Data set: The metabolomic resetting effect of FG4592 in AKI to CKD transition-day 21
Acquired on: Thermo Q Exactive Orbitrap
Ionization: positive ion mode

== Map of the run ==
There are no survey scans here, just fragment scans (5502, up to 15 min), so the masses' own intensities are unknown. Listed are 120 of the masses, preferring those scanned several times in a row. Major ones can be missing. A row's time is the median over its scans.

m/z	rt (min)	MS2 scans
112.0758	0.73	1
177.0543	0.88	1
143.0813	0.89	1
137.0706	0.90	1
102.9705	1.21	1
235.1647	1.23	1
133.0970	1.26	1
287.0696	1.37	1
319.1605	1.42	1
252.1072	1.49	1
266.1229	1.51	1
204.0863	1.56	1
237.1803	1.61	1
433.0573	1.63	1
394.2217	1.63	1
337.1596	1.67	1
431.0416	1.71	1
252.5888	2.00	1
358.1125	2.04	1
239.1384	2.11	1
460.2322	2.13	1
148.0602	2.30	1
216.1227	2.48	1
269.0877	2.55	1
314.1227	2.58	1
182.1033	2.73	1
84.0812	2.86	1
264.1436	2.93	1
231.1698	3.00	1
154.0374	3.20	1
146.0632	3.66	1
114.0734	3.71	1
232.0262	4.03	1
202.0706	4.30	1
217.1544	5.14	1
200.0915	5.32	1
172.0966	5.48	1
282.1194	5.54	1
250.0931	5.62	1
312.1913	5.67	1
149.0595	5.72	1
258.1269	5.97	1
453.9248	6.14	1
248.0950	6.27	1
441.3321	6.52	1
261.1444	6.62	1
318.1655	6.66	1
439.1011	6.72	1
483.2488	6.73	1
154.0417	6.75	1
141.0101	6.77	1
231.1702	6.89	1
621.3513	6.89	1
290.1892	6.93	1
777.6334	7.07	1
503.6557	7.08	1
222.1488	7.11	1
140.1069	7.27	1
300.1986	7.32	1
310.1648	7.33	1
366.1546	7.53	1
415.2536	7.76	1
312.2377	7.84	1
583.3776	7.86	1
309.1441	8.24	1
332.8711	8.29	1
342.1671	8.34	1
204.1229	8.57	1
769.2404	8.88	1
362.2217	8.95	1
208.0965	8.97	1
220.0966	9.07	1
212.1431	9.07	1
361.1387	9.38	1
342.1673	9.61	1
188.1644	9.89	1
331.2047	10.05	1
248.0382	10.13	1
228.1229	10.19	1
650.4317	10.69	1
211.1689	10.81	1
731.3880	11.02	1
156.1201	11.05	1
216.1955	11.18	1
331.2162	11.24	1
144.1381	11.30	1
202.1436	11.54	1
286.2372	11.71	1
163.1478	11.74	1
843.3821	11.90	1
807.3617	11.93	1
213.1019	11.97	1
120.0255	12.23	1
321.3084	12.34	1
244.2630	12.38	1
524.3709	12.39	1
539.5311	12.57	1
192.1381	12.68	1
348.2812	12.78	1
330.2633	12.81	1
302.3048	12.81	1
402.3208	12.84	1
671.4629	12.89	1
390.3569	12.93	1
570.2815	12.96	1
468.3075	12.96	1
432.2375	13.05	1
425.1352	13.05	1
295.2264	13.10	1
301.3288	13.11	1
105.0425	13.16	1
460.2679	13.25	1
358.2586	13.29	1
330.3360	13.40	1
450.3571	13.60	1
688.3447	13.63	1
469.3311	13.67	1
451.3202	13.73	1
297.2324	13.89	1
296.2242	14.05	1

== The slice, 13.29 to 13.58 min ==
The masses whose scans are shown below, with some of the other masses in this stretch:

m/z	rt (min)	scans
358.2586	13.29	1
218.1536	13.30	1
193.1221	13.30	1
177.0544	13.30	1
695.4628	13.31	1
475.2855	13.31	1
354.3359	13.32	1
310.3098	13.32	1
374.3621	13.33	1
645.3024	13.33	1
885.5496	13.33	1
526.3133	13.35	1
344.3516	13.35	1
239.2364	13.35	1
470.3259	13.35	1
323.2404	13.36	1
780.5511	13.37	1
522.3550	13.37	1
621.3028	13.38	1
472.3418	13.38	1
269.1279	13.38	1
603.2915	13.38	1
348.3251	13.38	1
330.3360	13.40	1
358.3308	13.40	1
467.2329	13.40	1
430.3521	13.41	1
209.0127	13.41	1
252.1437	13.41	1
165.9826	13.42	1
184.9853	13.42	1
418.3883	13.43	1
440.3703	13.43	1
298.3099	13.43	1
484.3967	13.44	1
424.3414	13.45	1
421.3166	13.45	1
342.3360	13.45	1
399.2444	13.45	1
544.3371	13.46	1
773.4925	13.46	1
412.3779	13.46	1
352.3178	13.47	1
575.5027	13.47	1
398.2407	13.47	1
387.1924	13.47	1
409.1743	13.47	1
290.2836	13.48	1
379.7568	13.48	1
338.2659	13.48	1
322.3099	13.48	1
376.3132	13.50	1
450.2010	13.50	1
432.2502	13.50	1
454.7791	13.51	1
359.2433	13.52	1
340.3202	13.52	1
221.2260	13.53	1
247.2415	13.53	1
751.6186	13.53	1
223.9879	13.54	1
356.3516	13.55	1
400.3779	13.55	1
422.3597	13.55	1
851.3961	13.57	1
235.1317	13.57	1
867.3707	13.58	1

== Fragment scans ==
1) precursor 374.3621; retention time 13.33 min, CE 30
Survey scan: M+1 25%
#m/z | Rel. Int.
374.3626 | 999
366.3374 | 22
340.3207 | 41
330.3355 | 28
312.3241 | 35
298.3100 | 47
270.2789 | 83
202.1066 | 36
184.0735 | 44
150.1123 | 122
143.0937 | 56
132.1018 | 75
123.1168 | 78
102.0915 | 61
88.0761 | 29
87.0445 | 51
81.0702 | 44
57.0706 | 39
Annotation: Candidate ion formulas, none certain: C22H48NO3+ 0.83. If C22H48NO3+: fragments: 340.3207 C21H42NO2+, 298.3100 C19H40NO+, 270.2789 C17H36NO+, 150.1123 C6H16NO3+, 132.1018 C6H14NO2+, 123.1168 C9H15+, 102.0915 C5H12NO+, 88.0761 C4H10NO+, 87.0445 C4H7O2+, 81.0702 C6H9+, 57.0706 C4H9+. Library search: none.

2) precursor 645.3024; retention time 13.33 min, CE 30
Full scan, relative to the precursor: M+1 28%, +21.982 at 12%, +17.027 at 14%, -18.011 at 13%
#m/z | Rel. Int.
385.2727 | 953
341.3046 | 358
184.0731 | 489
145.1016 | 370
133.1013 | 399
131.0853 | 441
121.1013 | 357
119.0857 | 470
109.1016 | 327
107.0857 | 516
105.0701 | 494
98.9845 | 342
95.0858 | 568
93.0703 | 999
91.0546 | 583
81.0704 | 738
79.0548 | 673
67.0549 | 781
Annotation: By mass alone: 145.1016 C11H13+, 133.1013 C10H13+, 131.0853 C10H11+, 121.1013 C9H13+, 119.0857 C9H11+, 109.1016 C8H13+, 107.0857 C8H11+, 105.0701 C8H9+, 95.0858 C7H11+, 93.0703 C7H9+, 91.0546 C7H7+, 81.0704 C6H9+, 79.0548 C6H7+, 67.0549 C5H7+. Possible markers: 91.0546 (benzyl or tropylium). Formula: undetermined. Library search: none.

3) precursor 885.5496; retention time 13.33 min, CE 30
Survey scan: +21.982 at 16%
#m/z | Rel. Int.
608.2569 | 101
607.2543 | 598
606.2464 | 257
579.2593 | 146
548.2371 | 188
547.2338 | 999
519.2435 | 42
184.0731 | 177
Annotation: Tentatively Pheophytin-b, C=Cc1c(C)c2cc3nc(c4c5[nH]c(cc6nc(cc1[nH]2)C(C=O)=C6CC)c(C)c5C(=O)C4C(=O)OC)C(CCC(=O)OCC=C(C)CCCC(C)CCCC(C)CCCC(C)C)C3C or a related isomer (C55H72N4O6, [M+H]+). Likely class: Tetrapyrroles and derivatives.
Assigned peaks:
547.2338 = C33H31N4O4+
579.2593 = C34H35N4O5+
606.2464 = C35H34N4O6+•
607.2543 = C35H35N4O6+

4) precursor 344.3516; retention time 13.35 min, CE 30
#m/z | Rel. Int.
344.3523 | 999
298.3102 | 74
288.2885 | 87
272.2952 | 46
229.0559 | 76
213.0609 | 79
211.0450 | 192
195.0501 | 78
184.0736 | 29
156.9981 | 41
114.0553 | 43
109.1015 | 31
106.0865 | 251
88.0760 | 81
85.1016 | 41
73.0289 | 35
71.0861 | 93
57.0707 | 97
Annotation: Tentative composition C21H46NO2+. The spectrum may be mixed.
Assigned peaks:
57.0707 = C4H9+
71.0861 = C5H11+
73.0289 = C3H5O2+
85.1016 = C6H13+
109.1015 = C8H13+
272.2952 = C17H38NO+
298.3102 = C19H40NO+
344.3523 = C21H46NO2+ (precursor)

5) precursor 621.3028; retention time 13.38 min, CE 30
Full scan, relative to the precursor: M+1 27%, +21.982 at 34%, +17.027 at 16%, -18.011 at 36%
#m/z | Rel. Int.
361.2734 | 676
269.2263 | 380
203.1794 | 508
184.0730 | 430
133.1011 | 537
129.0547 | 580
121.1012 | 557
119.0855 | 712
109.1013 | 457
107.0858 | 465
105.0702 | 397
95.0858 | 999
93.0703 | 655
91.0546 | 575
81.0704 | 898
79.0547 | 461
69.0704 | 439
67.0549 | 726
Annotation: Candidate ion formulas, none certain: C29H50O12P+ 0.62; C36H45O9+ 0.12. The first would be C29H49O12P as [M+H]+. If C29H50O12P+: assigned ions: 361.2734 C23H37O3+, 269.2263 C20H29+, 203.1794 C15H23+, 133.1011 C10H13+, 129.0547 C6H9O3+, 121.1012 C9H13+, 119.0855 C9H11+, 109.1013 C8H13+, 107.0858 C8H11+, 105.0702 C8H9+, 95.0858 C7H11+, 93.0703 C7H9+, 91.0546 C7H7+, 81.0704 C6H9+, 79.0547 C6H7+, 69.0704 C5H9+, 67.0549 C5H7+. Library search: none.

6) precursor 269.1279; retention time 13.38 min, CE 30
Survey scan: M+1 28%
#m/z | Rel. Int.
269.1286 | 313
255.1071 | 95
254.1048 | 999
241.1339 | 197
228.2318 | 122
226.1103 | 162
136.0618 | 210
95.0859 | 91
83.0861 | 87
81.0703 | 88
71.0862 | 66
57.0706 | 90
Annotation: Likely formula C16H16N2O2 ([M+H]+, ion C16H17N2O2+).
Assigned peaks:
57.0706 = C4H9+
71.0862 = C5H11+
81.0703 = C6H9+
83.0861 = C6H11+
95.0859 = C7H11+
226.1103 = C14H14N2O+•
241.1339 = C15H17N2O+
254.1048 = C15H14N2O2+•
269.1286 = C16H17N2O2+ (precursor)

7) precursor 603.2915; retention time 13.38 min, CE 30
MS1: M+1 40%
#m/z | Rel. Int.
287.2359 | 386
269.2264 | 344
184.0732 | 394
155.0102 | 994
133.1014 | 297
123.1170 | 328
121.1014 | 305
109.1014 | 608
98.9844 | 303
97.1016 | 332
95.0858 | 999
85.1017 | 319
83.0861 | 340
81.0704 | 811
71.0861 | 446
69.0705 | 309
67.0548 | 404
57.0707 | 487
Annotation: By mass alone: 133.1014 C10H13+, 123.1170 C9H15+, 121.1014 C9H13+, 109.1014 C8H13+, 97.1016 C7H13+, 95.0858 C7H11+, 85.1017 C6H13+, 83.0861 C6H11+, 81.0704 C6H9+, 71.0861 C5H11+, 69.0705 C5H9+, 67.0548 C5H7+. Formula: undetermined. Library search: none.

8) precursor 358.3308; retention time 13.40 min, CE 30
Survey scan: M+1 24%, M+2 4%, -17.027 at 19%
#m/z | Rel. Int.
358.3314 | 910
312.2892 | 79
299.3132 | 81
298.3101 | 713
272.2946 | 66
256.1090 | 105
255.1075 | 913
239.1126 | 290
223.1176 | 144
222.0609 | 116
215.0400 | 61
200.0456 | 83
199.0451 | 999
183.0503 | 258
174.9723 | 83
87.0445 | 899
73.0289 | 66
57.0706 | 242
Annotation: Tentative composition C21H44NO3+. Much of the strong signal is not assigned to this ion.

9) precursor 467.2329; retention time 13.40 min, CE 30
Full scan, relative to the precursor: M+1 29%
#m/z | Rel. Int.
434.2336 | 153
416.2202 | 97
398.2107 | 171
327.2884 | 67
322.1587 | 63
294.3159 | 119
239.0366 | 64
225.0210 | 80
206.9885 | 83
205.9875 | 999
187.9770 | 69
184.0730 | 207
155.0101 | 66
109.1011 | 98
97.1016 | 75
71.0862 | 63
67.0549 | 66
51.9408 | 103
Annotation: By mass alone: 109.1011 C8H13+, 97.1016 C7H13+, 71.0862 C5H11+, 67.0549 C5H7+. Formula: undetermined. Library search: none.

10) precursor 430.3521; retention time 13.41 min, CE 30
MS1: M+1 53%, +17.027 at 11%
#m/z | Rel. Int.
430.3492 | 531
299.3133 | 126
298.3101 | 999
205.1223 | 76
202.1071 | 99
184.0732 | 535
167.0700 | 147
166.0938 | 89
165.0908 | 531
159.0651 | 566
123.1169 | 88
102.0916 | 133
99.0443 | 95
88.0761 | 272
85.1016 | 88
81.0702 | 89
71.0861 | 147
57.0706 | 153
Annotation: Precursor loses C5H8O4 to 298.3101. By mass alone: 123.1169 C9H15+, 102.0916 C5H12NO+, 99.0443 C5H7O2+, 88.0761 C4H10NO+, 85.1016 C6H13+, 81.0702 C6H9+, 71.0861 C5H11+, 57.0706 C4H9+. Formula: undetermined. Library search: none.

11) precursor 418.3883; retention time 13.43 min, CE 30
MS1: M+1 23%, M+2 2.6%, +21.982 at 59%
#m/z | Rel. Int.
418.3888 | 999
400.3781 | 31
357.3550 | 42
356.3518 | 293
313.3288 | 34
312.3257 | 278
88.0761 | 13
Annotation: Tentatively CCCCCCCCCCCCCCCCN(CCOCCO)CCOCCO or a related isomer (C24H51NO4, [M+H]+).
Assigned peaks:
88.0761 = C4H10NO+
312.3257 = C20H42NO+
356.3518 = C22H46NO2+
400.3781 = C24H50NO3+
418.3888 = C24H52NO4+ (precursor)

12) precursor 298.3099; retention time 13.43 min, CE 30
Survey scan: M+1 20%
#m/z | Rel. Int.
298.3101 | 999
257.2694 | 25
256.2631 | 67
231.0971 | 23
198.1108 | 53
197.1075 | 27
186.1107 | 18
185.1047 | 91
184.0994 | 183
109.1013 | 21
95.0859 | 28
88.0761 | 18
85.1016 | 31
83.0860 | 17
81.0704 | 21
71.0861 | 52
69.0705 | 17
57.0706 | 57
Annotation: Tentative composition C19H40NO+. This scan alone may not settle the call.

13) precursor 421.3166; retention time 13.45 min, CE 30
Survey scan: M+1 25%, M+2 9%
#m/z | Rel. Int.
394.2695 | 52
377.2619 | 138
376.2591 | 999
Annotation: Tentative composition C23H41N4O3+.
Assigned peaks:
376.2591 = C21H34N3O3+

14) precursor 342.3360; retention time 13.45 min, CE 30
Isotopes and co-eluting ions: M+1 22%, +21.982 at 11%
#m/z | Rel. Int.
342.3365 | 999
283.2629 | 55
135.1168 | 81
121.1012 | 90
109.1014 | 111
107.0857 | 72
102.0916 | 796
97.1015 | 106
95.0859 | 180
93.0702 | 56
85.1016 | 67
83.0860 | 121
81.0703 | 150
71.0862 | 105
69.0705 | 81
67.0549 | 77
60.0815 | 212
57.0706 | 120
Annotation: Tentative composition C21H44NO2+. The call may need more than this one scan.
Assigned peaks:
57.0706 = C4H9+
60.0815 = C3H10N+
67.0549 = C5H7+
69.0705 = C5H9+
71.0862 = C5H11+
81.0703 = C6H9+
83.0860 = C6H11+
85.1016 = C6H13+
93.0702 = C7H9+
95.0859 = C7H11+
97.1015 = C7H13+
102.0916 = C5H12NO+
107.0857 = C8H11+
109.1014 = C8H13+
121.1012 = C9H13+
135.1168 = C10H15+
283.2629 = C18H35O2+
342.3365 = C21H44NO2+ (precursor)

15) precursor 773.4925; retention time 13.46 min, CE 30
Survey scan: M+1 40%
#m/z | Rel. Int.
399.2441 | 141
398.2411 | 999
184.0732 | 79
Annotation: [2M+Na]+ of C21H33N3O3; best candidate, uncertain: CC(C)(C)C(=O)Nc1cc(NC(=O)C(C)(C)C)cc(NC(=O)C(C)(C)C)c1. This ion alone may not settle the call.

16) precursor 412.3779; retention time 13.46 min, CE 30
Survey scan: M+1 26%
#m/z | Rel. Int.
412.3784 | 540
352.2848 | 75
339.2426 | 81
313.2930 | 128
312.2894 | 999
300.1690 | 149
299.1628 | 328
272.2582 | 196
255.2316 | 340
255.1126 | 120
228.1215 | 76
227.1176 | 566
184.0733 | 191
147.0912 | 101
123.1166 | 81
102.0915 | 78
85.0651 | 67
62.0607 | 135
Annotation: Tentative composition C25H50NO3+.
Assigned peaks:
62.0607 = C2H8NO+
85.0651 = C5H9O+
102.0915 = C5H12NO+
123.1166 = C9H15+
255.2316 = C16H31O2+
272.2582 = C16H34NO2+
312.2894 = C19H38NO2+
412.3784 = C25H50NO3+ (precursor)

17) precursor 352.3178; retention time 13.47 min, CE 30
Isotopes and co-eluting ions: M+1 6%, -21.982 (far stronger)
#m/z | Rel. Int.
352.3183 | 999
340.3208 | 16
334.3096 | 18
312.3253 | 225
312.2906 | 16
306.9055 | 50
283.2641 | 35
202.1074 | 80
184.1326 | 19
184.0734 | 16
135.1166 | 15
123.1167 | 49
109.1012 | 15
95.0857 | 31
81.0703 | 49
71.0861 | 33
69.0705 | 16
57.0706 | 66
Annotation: Ion formula C20H43NNaO2+; adduct and structure open. This ion alone may not settle the call.

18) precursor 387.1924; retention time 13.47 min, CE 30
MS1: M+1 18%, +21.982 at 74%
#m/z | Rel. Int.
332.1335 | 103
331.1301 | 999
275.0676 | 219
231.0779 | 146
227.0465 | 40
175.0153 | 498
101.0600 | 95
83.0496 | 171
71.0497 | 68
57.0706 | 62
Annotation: Tentative composition C21H27N2O5+.
Assigned peaks:
57.0706 = C4H9+
71.0497 = C4H7O+
83.0496 = C5H7O+
101.0600 = C5H9O2+
275.0676 = C13H11N2O5+
331.1301 = C17H19N2O5+

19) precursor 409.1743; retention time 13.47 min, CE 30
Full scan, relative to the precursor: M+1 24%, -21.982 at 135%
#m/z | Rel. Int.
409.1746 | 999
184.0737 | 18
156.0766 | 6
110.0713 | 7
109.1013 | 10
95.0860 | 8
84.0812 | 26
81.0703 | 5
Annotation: By mass alone: 156.0766 C6H10N3O2+, 110.0713 C5H8N3+, 109.1013 C8H13+, 95.0860 C7H11+, 84.0812 C5H10N+, 81.0703 C6H9+. Possible markers: 110.0713 (histidine immonium), 84.0812 (lysine or pipecolate immonium). Formula: undetermined. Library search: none.

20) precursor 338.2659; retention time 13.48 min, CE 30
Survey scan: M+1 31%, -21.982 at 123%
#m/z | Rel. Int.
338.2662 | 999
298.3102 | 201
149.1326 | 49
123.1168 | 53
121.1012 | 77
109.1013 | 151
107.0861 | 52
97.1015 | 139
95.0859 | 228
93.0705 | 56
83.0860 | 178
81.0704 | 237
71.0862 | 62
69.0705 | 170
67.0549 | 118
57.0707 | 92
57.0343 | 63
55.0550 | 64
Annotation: By mass alone: 123.1168 C9H15+, 121.1012 C9H13+, 109.1013 C8H13+, 107.0861 C8H11+, 97.1015 C7H13+, 95.0859 C7H11+, 93.0705 C7H9+, 83.0860 C6H11+, 81.0704 C6H9+, 71.0862 C5H11+, 69.0705 C5H9+, 67.0549 C5H7+. Formula: undetermined. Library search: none.

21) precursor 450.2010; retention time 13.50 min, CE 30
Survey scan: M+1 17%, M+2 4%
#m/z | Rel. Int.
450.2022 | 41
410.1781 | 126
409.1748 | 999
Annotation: Candidate ion formulas, none certain: C18H33N3O8P+ 0.18. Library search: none.

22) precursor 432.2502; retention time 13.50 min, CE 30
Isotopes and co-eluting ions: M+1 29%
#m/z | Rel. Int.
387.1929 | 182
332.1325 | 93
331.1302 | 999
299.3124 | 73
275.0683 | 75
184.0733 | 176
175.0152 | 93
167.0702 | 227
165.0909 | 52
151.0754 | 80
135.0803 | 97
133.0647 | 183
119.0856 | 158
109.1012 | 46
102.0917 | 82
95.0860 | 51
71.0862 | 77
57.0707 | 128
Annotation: Precursor loses C2H7N to 387.1929. By mass alone: 119.0856 C9H11+, 102.0917 C5H12NO+, 95.0860 C7H11+, 71.0862 C5H11+. Candidate ion formulas, none certain: C21H39NO6P+ 0.43. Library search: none.

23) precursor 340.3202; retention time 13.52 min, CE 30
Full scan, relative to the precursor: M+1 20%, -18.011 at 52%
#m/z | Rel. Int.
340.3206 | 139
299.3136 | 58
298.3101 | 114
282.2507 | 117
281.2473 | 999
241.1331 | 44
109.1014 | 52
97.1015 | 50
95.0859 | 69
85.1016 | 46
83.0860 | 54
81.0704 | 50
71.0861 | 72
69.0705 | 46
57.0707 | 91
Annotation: Probably FA 16:1 ester of choline, C21H42NO2, as [M]+.
Assigned peaks:
57.0707 = C4H9+
69.0705 = C5H9+
71.0861 = C5H11+
81.0704 = C6H9+
83.0860 = C6H11+
85.1016 = C6H13+
95.0859 = C7H11+
97.1015 = C7H13+
109.1014 = C8H13+
281.2473 = C18H33O2+
298.3101 = C19H40NO+
340.3206 = C21H42NO2+ (precursor)

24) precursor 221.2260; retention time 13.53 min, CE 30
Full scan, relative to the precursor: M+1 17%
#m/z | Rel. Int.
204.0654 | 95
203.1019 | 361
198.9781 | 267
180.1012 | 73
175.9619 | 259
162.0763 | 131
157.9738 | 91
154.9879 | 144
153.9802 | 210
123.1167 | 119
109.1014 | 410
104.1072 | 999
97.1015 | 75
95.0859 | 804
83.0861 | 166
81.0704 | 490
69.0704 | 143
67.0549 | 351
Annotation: Ion formula C16H29+; adduct and structure open.
Assigned peaks:
67.0549 = C5H7+
69.0704 = C5H9+
81.0704 = C6H9+
83.0861 = C6H11+
95.0859 = C7H11+
97.1015 = C7H13+
109.1014 = C8H13+
123.1167 = C9H15+

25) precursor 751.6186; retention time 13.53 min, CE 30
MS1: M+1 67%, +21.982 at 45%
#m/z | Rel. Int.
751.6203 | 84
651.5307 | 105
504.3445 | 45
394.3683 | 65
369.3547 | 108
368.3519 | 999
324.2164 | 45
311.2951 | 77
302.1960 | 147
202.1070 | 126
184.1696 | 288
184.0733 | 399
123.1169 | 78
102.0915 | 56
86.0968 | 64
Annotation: By mass alone: 123.1169 C9H15+, 102.0915 C5H12NO+, 86.0968 C5H12N+. Formula: undetermined. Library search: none.

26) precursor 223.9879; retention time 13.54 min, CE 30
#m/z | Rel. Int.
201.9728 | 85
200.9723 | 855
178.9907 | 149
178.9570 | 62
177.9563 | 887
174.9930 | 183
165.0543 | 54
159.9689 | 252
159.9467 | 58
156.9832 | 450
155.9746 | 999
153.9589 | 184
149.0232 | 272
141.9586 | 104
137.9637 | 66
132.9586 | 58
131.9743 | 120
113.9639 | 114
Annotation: Reads as inorganic or metal-containing ion.

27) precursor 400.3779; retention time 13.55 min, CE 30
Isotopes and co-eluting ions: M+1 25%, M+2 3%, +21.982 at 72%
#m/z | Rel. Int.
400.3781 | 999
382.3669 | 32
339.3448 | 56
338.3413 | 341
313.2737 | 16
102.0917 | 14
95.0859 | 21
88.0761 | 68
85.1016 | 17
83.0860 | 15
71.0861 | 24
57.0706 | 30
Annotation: Tentatively CCCCCCCCC=CCCCCCCCCN(CCO)CCOCCO or a related isomer (C24H49NO3, [M+H]+).
Assigned peaks:
57.0706 = C4H9+
71.0861 = C5H11+
83.0860 = C6H11+
85.1016 = C6H13+
88.0761 = C4H10NO+
95.0859 = C7H11+
102.0917 = C5H12NO+
313.2737 = C19H37O3+
338.3413 = C22H44NO+
400.3781 = C24H50NO3+ (precursor)

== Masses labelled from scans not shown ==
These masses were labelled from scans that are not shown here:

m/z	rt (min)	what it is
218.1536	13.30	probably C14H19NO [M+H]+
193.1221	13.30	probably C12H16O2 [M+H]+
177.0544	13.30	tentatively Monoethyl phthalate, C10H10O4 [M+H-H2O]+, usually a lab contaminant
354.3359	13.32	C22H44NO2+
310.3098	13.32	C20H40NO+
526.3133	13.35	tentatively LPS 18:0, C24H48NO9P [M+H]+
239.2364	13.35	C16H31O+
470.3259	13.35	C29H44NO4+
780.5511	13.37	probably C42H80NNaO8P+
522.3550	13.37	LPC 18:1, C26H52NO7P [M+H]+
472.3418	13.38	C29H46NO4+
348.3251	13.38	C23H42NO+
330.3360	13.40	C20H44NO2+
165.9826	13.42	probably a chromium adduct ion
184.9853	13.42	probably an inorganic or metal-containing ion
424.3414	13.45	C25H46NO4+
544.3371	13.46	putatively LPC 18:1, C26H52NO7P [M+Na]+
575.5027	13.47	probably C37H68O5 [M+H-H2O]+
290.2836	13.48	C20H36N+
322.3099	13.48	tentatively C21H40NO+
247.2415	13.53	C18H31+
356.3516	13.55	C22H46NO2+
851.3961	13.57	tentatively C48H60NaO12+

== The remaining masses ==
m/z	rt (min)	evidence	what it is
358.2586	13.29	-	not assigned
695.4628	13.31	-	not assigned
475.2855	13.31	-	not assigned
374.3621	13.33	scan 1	not assigned
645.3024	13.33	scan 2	not assigned
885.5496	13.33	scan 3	tentatively Pheophytin-b or an isomer, C55H72N4O6 [M+H]+
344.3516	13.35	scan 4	tentatively C21H46NO2+ (the spectrum may be mixed)
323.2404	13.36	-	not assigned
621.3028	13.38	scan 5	not assigned
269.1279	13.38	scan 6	probably C16H16N2O2 [M+H]+
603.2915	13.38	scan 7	not assigned
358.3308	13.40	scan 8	tentatively C21H44NO3+ (the spectrum may be mixed)
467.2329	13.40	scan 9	not assigned
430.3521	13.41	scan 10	not assigned
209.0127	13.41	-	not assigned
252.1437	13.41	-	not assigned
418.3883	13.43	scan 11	tentatively CCCCCCCCCCCCCCCCN(CCOCCO)CCOCCO or an isomer, C24H51NO4 [M+H]+, usually a lab contaminant
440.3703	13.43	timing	probably [M+Na]+ of the molecule that gives 418.3883 (tentatively CCCCCCCCCCCCCCCCN(CCOCCO)CCOCCO or an isomer), usually a lab contaminant
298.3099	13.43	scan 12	tentatively C19H40NO+
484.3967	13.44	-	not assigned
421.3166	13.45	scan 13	tentatively C23H41N4O3+
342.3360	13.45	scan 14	tentatively C21H44NO2+
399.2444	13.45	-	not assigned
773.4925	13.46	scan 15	tentatively CC(C)(C)C(=O)Nc1cc(NC(=O)C(C)(C)C)cc(NC(=O)C(C)(C)C)c1, C21H33N3O3 [2M+Na]+, usually a lab contaminant
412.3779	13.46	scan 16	tentatively C25H50NO3+
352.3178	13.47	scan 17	probably C20H43NNaO2+
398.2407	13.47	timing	probably [M+Na]+ of the molecule that gives 773.4925 (C21H33N3O3), usually a lab contaminant
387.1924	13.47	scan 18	tentatively C21H27N2O5+
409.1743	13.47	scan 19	not assigned
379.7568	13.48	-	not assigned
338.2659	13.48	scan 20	not assigned
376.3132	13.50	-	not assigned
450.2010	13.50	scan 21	not assigned
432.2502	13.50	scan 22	not assigned
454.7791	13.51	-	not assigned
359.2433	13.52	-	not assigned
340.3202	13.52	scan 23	likely FA 16:1 ester of choline, C21H42NO2 [M]+
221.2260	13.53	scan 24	C16H29+
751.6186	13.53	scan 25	not assigned
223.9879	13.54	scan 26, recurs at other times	probably an inorganic or metal-containing ion (perhaps background, or a peak's tail)
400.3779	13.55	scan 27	tentatively CCCCCCCCC=CCCCCCCCCN(CCO)CCOCCO or an isomer, C24H49NO3 [M+H]+, usually a lab contaminant
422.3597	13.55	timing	probably [M+Na]+ of the molecule that gives 400.3779 (tentatively CCCCCCCCC=CCCCCCCCCN(CCO)CCOCCO or an isomer), usually a lab contaminant
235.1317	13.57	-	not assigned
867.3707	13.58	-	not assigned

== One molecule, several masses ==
- At 13.43 min, 2 masses probably come from one molecule, tentatively CCCCCCCCCCCCCCCCN(CCOCCO)CCOCCO or an isomer (C24H51NO4), usually a lab contaminant: 418.3883 [M+H]+ and 440.3703 [M+Na]+.
- At 13.46 min, 2 masses probably come from one molecule, tentatively CC(C)(C)C(=O)Nc1cc(NC(=O)C(C)(C)C)cc(NC(=O)C(C)(C)C)c1 (C21H33N3O3), usually a lab contaminant: 773.4925 [2M+Na]+ and 398.2407 [M+Na]+.
- At 13.55 min, 2 masses probably come from one molecule, tentatively CCCCCCCCC=CCCCCCCCCN(CCO)CCOCCO or an isomer (C24H49NO3), usually a lab contaminant: 400.3779 [M+H]+ and 422.3597 [M+Na]+.